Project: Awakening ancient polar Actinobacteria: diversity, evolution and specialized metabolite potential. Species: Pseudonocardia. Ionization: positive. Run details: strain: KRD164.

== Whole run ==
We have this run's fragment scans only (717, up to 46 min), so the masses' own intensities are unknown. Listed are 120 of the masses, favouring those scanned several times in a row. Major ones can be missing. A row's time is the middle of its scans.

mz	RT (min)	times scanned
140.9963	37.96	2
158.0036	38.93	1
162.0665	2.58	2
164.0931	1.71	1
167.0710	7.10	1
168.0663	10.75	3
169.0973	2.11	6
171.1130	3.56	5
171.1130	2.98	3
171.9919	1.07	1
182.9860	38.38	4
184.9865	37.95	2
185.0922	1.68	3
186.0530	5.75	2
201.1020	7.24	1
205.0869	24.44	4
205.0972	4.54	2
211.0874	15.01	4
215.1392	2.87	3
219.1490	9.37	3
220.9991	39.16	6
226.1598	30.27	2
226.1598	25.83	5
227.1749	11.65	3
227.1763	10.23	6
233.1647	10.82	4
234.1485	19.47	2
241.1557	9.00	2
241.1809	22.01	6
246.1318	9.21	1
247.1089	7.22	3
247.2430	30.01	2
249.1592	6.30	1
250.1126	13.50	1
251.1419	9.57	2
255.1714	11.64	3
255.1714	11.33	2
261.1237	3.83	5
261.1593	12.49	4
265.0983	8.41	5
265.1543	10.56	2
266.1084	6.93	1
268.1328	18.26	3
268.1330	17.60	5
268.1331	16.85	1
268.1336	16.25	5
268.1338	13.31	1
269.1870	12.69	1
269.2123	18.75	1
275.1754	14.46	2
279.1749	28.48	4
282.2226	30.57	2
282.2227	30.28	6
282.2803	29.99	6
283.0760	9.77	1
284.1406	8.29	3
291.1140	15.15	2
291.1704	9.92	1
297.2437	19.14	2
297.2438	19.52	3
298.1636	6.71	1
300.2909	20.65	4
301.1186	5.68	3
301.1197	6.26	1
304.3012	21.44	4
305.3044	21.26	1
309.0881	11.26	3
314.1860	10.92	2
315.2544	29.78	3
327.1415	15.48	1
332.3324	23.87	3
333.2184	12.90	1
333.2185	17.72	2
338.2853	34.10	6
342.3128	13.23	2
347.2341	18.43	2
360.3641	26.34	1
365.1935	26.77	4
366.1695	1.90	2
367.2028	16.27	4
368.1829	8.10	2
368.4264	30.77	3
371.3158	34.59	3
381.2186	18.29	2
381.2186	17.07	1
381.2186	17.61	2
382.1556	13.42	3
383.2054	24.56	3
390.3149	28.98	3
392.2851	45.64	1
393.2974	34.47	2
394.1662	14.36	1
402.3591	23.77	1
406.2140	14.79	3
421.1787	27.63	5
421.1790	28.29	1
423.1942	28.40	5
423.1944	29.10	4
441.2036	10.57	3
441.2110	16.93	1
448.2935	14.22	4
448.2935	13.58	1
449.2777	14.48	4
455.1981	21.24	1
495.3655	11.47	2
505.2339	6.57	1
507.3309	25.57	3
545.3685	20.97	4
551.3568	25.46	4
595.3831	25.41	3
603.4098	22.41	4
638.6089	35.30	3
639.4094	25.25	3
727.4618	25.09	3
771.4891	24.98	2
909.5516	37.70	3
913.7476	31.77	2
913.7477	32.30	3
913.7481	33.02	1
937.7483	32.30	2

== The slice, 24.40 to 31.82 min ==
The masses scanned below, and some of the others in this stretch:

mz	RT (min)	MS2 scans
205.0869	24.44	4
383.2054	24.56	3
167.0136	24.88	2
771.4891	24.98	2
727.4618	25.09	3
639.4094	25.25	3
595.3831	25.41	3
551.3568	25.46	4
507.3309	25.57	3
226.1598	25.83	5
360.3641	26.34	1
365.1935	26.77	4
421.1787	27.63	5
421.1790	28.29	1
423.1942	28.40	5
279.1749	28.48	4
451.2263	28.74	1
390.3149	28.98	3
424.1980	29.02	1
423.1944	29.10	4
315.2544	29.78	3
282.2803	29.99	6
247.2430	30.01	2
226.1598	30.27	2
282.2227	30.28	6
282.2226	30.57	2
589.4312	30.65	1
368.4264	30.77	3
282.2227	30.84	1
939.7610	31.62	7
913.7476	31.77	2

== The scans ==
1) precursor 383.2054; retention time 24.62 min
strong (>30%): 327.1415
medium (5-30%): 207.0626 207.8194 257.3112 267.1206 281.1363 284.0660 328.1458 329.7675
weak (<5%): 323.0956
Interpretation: [M+Na]+ of C18H32O7; best candidate, uncertain: Tributyl citrate, CCCCOC(=O)CC(O)(CC(=O)OCCCC)C(=O)OCCCC. Confidence 0.51. Class: Carboxylic acids and derivatives. This scan alone may not settle the call.
Possible structures for C18H32O7 [M+Na]+ (probability):
- Tributyl citrate, CCCCOC(=O)CC(O)(CC(=O)OCCCC)C(=O)OCCCC: 0.51
- C#CCOCCOCCOCCOCCOCCC(=O)OC(C)(C)C: 0.08
- none of these: 0.41
Peak formulas, by exact mass:
- m/z 327.1415 C14H24NaO7+ (loss of C4H8)
- m/z 281.1363 C13H22NaO5+ (loss of C5H10O2)
- m/z 267.1206 C12H20NaO5+ (loss of C6H12O2)
- m/z 207.0626 C9H12NaO4+ (loss of C9H20O3)

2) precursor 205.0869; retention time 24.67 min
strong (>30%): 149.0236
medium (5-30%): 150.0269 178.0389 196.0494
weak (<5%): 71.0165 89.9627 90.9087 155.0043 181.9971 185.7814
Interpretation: Ion formula C12H13O3+; adduct and structure open. This scan alone may not settle the call. Confidence 0.92.
Peak formulas, by exact mass:
- m/z 149.0236 C8H5O3+ (loss of C4H8)

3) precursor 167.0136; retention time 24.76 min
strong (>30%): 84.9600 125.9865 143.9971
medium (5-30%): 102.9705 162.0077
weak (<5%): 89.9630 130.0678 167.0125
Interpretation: Likely inorganic or metal-containing ion. Confidence 0.80.

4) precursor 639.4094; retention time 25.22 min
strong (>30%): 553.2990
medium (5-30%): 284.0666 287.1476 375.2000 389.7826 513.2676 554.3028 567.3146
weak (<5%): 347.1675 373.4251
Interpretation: Best ion formula, uncertain: C33H60NaO10+. Confidence 0.67.
Peak formulas, by exact mass:
- m/z 567.3146 C28H48NaO10+ (loss of C5H12)
- m/z 553.2990 C27H46NaO10+ (loss of C6H14)
- m/z 513.2676 C24H42NaO10+ (loss of C9H18)
- m/z 375.2000 C16H32NaO8+
- m/z 287.1476 C12H24NaO6+

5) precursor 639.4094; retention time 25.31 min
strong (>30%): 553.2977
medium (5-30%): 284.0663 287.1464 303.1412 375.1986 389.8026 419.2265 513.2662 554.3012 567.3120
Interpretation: Best ion formula, uncertain: C33H60NaO10+. Confidence 0.67.
Peak formulas, by exact mass:
- m/z 553.2977 C27H46NaO10+ (loss of C6H14)
- m/z 513.2662 C24H42NaO10+ (loss of C9H18)
- m/z 419.2265 C18H36NaO9+
- m/z 375.1986 C16H32NaO8+
- m/z 303.1412 C12H24NaO7+
- m/z 287.1464 C12H24NaO6+

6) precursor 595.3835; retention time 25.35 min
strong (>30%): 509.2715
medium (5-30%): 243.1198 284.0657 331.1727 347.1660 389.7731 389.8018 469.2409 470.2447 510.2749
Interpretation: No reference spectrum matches. Tentative formulas, best first: C31H56NaO9+ 0.08.

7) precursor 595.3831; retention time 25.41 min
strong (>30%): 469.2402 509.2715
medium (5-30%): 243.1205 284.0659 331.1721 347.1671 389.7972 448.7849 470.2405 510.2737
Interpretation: Best ion formula, uncertain: C31H56NaO9+. Confidence 0.69.
Possible structures for C31H56O9 [M+Na]+ (probability):
- CCCCCCC(C)(C)c1ccc(OCCOCCOCCOCCOCCOCCOCCOCCO)cc1: 0.05
- CCC(C)(C)CC(C)(C)c1ccc(OCCOCCOCCOCCOCCOCCOCCOCCO)cc1 (in silico): 0.05
- none of these: 0.90
Peak formulas, by exact mass:
- m/z 509.2715 C25H42NaO9+ (loss of C6H14)
- m/z 469.2402 C22H38NaO9+ (loss of C9H18)
- m/z 347.1671 C14H28NaO8+
- m/z 331.1721 C14H28NaO7+
- m/z 243.1205 C10H20NaO5+

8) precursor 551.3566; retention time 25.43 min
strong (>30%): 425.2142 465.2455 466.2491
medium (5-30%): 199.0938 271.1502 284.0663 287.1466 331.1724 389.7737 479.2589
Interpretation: Ion C29H52NaO8+, likely [M+Na]+ of C29H52O8; structure open. Confidence 0.94. Class: Benzene and substituted derivatives.
Peak formulas, by exact mass:
- m/z 465.2455 C23H38NaO8+ (loss of C6H14)
- m/z 425.2142 C20H34NaO8+ (loss of C9H18)
- m/z 331.1724 C14H28NaO7+
- m/z 287.1466 C12H24NaO6+
- m/z 199.0938 C8H16NaO4+

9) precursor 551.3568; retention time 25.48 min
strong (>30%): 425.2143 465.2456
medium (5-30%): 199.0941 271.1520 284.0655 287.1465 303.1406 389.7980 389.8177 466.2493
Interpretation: Ion C29H52NaO8+, likely [M+Na]+ of C29H52O8; structure open. Confidence 0.95. Class: Benzene and substituted derivatives.
Peak formulas, by exact mass:
- m/z 465.2456 C23H38NaO8+ (loss of C6H14)
- m/z 425.2143 C20H34NaO8+ (loss of C9H18)
- m/z 287.1465 C12H24NaO6+
- m/z 271.1520 C12H24NaO5+
- m/z 199.0941 C8H16NaO4+

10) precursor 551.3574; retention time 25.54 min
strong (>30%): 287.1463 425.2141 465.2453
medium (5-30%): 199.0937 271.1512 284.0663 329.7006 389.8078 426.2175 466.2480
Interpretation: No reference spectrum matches. Tentative formulas, best first: C29H52NaO8+ 0.09.

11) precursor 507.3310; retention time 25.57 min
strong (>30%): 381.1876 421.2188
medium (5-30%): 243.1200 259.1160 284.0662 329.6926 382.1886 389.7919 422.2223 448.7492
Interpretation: Ion C27H48NaO7+, likely [M+Na]+ of C27H48O7; structure open. This scan alone may not settle the call. Confidence 0.75.
Possible structures for C27H48O7 [M+Na]+ (probability):
- CCCCCCC(C)(C)c1ccc(OCCOCCOCCOCCOCCOCCO)cc1: 0.13
- CCC(C)(CC(C)(C)C)c1ccc(OCCOCCOCCOCCOCCOCCO)cc1 (in silico): 0.03
- none of these: 0.84
Peak formulas, by exact mass:
- m/z 421.2188 C21H34NaO7+ (loss of C6H14)
- m/z 381.1876 C18H30NaO7+ (loss of C9H18)
- m/z 259.1160 C10H20NaO6+
- m/z 243.1200 C10H20NaO5+

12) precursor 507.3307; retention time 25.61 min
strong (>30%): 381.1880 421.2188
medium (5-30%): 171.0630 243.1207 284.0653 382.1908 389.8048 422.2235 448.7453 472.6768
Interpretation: Best ion formula, uncertain: C27H48NaO7+. Confidence 0.58.
Peak formulas, by exact mass:
- m/z 421.2188 C21H34NaO7+ (loss of C6H14)
- m/z 381.1880 C18H30NaO7+ (loss of C9H18)
- m/z 243.1207 C10H20NaO5+
- m/z 171.0630 C6H12NaO4+

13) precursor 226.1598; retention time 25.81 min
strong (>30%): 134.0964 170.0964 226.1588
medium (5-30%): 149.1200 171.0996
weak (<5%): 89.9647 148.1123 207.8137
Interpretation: Ion formula C16H20N+; adduct and structure open. Confidence 1.00. Class: Benzene and substituted derivatives.
Peak formulas, by exact mass:
- m/z 226.1588 precursor
- m/z 170.0964 C12H12N+ (loss of C4H8)
- m/z 149.1200 C10H15N+•
- m/z 134.0964 C9H12N+ (loss of C7H8)

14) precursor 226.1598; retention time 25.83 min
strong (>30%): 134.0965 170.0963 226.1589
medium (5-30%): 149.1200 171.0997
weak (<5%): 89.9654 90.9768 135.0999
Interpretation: Ion formula C16H20N+; adduct and structure open. Confidence 1.00. Class: Benzene and substituted derivatives.
Peak formulas, by exact mass:
- m/z 226.1589 precursor
- m/z 170.0963 C12H12N+ (loss of C4H8)
- m/z 134.0965 C9H12N+ (loss of C7H8)

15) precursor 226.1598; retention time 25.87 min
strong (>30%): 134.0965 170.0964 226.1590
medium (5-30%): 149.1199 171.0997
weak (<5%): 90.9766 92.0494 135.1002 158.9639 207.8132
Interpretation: Ion formula C16H20N+; adduct and structure open. This scan alone may not settle the call. Confidence 0.97.
Peak formulas, by exact mass:
- m/z 226.1590 precursor
- m/z 170.0964 C12H12N+ (loss of C4H8)
- m/z 134.0965 C9H12N+ (loss of C7H8)

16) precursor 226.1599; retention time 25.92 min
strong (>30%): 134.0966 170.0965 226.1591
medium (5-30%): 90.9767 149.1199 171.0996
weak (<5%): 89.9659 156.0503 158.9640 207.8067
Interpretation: Ion formula C16H20N+; adduct and structure open. This scan alone may not settle the call. Confidence 0.97.
Peak formulas, by exact mass:
- m/z 226.1591 precursor
- m/z 170.0965 C12H12N+ (loss of C4H8)
- m/z 134.0966 C9H12N+ (loss of C7H8)

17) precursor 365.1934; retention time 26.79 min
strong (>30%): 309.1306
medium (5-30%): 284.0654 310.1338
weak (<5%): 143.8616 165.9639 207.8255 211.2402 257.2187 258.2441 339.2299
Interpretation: Ion C18H30NaO6+, likely [M+Na]+ of C18H30O6; structure open. This scan alone may not settle the call. Confidence 0.70.
Possible structures for C18H30O6 [M+Na]+ (probability):
- tributyl (Z)-prop-1-ene-1,2,3-tricarboxylate, CCCCOC(=O)C=C(CC(=O)OCCCC)C(=O)OCCCC: 0.24
- tris(2-methylpropyl) (E)-prop-1-ene-1,2,3-tricarboxylate, CC(C)COC(=O)C=C(CC(=O)OCC(C)C)C(=O)OCC(C)C: 0.12
- none of these: 0.64
Peak formulas, by exact mass:
- m/z 309.1306 C14H22NaO6+ (loss of C4H8)

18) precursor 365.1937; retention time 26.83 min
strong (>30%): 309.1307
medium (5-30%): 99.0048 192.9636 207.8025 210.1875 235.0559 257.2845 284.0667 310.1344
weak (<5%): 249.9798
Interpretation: Best ion formula, uncertain: C18H30NaO6+. This scan alone may not settle the call. Confidence 0.73.
Possible structures for C18H30O6 [M+Na]+ (probability):
- tributyl (Z)-prop-1-ene-1,2,3-tricarboxylate, CCCCOC(=O)C=C(CC(=O)OCCCC)C(=O)OCCCC: 0.24
- tris(2-methylpropyl) (E)-prop-1-ene-1,2,3-tricarboxylate, CC(C)COC(=O)C=C(CC(=O)OCC(C)C)C(=O)OCC(C)C: 0.12
- none of these: 0.64
Peak formulas, by exact mass:
- m/z 309.1307 C14H22NaO6+ (loss of C4H8)
- m/z 99.0048 C2H4NaO3+

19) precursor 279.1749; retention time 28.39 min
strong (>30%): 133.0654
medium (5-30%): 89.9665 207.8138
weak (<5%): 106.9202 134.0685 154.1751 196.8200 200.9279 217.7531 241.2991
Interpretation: Best ion formula, uncertain: C20H23O+. This scan alone may not settle the call. Confidence 0.82.
Peak formulas, by exact mass:
- m/z 133.0654 C9H9O+ (loss of C11H14)

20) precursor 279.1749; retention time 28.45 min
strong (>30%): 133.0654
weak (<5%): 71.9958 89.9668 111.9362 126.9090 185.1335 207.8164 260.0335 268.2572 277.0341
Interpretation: Best ion formula, uncertain: C20H23O+. This scan alone may not settle the call. Confidence 0.80.
Peak formulas, by exact mass:
- m/z 133.0654 C9H9O+ (loss of C11H14)

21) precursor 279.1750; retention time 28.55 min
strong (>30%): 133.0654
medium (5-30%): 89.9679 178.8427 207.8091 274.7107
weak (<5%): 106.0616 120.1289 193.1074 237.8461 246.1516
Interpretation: Best ion formula, uncertain: C20H23O+. This scan alone may not settle the call. Confidence 0.81.
Peak formulas, by exact mass:
- m/z 133.0654 C9H9O+ (loss of C11H14)

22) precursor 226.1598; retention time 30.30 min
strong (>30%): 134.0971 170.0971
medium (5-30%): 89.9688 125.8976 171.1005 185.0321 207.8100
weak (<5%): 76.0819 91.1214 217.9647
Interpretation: Best ion formula, uncertain: C16H20N+. This scan alone may not settle the call. Confidence 0.87.
Peak formulas, by exact mass:
- m/z 170.0971 C12H12N+ (loss of C4H8)
- m/z 134.0971 C9H12N+ (loss of C7H8)

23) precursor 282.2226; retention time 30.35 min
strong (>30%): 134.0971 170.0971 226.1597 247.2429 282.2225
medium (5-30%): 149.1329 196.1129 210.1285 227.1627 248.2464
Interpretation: Ion C20H28N+, likely [M+H]+ of C20H27N; structure open. Confidence 0.95. Class: Benzene and substituted derivatives.
Possible structures for C20H27N [M+H]+ (probability):
- DBDPA, CC(C)(C)c1ccc(Nc2ccc(C(C)(C)C)cc2)cc1: 0.28
- none of these: 0.72
Peak formulas, by exact mass:
- m/z 282.2225 precursor
- m/z 226.1597 C16H20N+ (loss of C4H8)
- m/z 210.1285 C15H16N+ (loss of C5H12)
- m/z 196.1129 C14H14N+ (loss of C6H14)
- m/z 170.0971 C12H12N+ (loss of C8H16)
- m/z 149.1329 C11H17+ (loss of C9H11N)
- m/z 134.0971 C9H12N+ (loss of C11H16)

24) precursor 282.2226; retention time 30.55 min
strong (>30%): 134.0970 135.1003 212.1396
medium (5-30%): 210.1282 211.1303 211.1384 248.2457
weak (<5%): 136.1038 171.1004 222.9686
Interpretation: Ion C20H28N+, likely [M+H]+ of C20H27N; structure open. Much of the strong signal is not assigned to this ion.

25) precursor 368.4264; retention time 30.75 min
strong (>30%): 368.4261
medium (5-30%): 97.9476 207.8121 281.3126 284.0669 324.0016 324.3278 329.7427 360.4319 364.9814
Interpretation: Best ion formula, uncertain: C25H54N+. This scan alone may not settle the call.

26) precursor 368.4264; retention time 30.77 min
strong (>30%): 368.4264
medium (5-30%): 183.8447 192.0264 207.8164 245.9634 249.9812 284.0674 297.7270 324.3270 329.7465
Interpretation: Best ion formula, uncertain: C25H54N+. This scan alone may not settle the call.

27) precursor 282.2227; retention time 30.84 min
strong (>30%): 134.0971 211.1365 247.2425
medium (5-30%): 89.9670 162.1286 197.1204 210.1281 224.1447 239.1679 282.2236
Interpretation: Ion C20H28N+, likely [M+H]+ of C20H27N; structure open. Confidence 0.83.
Peak formulas, by exact mass:
- m/z 282.2236 precursor
- m/z 239.1679 C17H21N+•
- m/z 224.1447 C16H18N+ (loss of C4H10)
- m/z 211.1365 C15H17N+•
- m/z 210.1281 C15H16N+ (loss of C5H12)
- m/z 197.1204 C14H15N+•
- m/z 162.1286 C11H16N+ (loss of C9H12)
- m/z 134.0971 C9H12N+ (loss of C11H16)

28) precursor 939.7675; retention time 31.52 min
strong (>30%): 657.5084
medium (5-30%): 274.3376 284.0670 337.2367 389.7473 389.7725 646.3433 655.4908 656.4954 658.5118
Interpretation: Best ion formula, uncertain: C57H104NaO8+.
Peak formulas, by exact mass:
- m/z 655.4908 C39H68NaO6+

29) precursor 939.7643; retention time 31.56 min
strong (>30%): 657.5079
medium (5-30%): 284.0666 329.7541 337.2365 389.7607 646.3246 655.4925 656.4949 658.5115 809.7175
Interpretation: Best ion formula, uncertain: C57H104NaO8+.
Peak formulas, by exact mass:
- m/z 655.4925 C39H68NaO6+
- m/z 337.2365 C18H34NaO4+

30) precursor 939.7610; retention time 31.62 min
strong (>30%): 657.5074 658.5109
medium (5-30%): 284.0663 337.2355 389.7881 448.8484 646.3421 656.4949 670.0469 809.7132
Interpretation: Best ion formula, uncertain: C57H104NaO8+.
Peak formulas, by exact mass:
- m/z 657.5074 C39H70NaO6+
- m/z 337.2355 C18H34NaO4+

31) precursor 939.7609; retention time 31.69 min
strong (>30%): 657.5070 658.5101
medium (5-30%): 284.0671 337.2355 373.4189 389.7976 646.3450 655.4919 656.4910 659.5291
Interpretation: Best ion formula, uncertain: C57H104NaO8+.
Peak formulas, by exact mass:
- m/z 657.5070 C39H70NaO6+
- m/z 655.4919 C39H68NaO6+
- m/z 337.2355 C18H34NaO4+

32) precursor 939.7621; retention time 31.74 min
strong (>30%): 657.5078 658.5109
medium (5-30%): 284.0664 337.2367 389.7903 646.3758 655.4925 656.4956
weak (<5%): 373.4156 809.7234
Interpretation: Best ion formula, uncertain: C57H104NaO8+.
Peak formulas, by exact mass:
- m/z 655.4925 C39H68NaO6+

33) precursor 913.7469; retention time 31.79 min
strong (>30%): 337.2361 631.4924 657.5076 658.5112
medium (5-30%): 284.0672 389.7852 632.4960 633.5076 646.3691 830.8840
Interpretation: Best ion formula, uncertain: C55H102NaO8+.
Peak formulas, by exact mass:
- m/z 657.5076 C39H70NaO6+
- m/z 337.2361 C18H34NaO4+

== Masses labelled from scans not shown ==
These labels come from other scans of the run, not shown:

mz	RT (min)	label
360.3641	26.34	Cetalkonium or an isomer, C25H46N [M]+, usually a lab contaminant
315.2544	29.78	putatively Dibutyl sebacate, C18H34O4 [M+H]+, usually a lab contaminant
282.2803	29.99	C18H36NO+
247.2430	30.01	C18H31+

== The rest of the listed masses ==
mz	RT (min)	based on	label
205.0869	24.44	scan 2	probably C12H13O3+
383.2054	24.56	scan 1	tentatively Tributyl citrate, C18H32O7 [M+Na]+, usually a lab contaminant
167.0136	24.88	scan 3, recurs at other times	probably an inorganic or metal-containing ion (perhaps background, or a peak's tail)
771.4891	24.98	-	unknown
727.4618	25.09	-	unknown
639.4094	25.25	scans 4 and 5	tentatively C33H60NaO10+
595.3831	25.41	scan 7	tentatively C31H56NaO9+
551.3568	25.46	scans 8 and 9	probably C29H52O8 [M+Na]+
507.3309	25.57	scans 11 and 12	probably C27H48O7 [M+Na]+
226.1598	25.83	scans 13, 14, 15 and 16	C16H20N+
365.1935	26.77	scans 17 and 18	probably C18H30O6 [M+Na]+
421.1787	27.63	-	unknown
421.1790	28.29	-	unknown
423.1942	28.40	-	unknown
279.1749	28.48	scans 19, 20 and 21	tentatively C20H23O+
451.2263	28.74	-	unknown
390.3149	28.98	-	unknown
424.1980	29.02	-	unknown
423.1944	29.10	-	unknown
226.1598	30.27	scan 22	tentatively C16H20N+
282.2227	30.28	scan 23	probably C20H27N [M+H]+
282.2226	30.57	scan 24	probably C20H27N [M+H]+ (the spectrum may be mixed)
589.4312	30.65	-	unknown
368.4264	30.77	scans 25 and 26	tentatively C25H54N+
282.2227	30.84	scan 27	probably C20H27N [M+H]+
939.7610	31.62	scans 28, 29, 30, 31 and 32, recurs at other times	tentatively C57H104NaO8+ (perhaps background, or a peak's tail)
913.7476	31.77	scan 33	tentatively C55H102NaO8+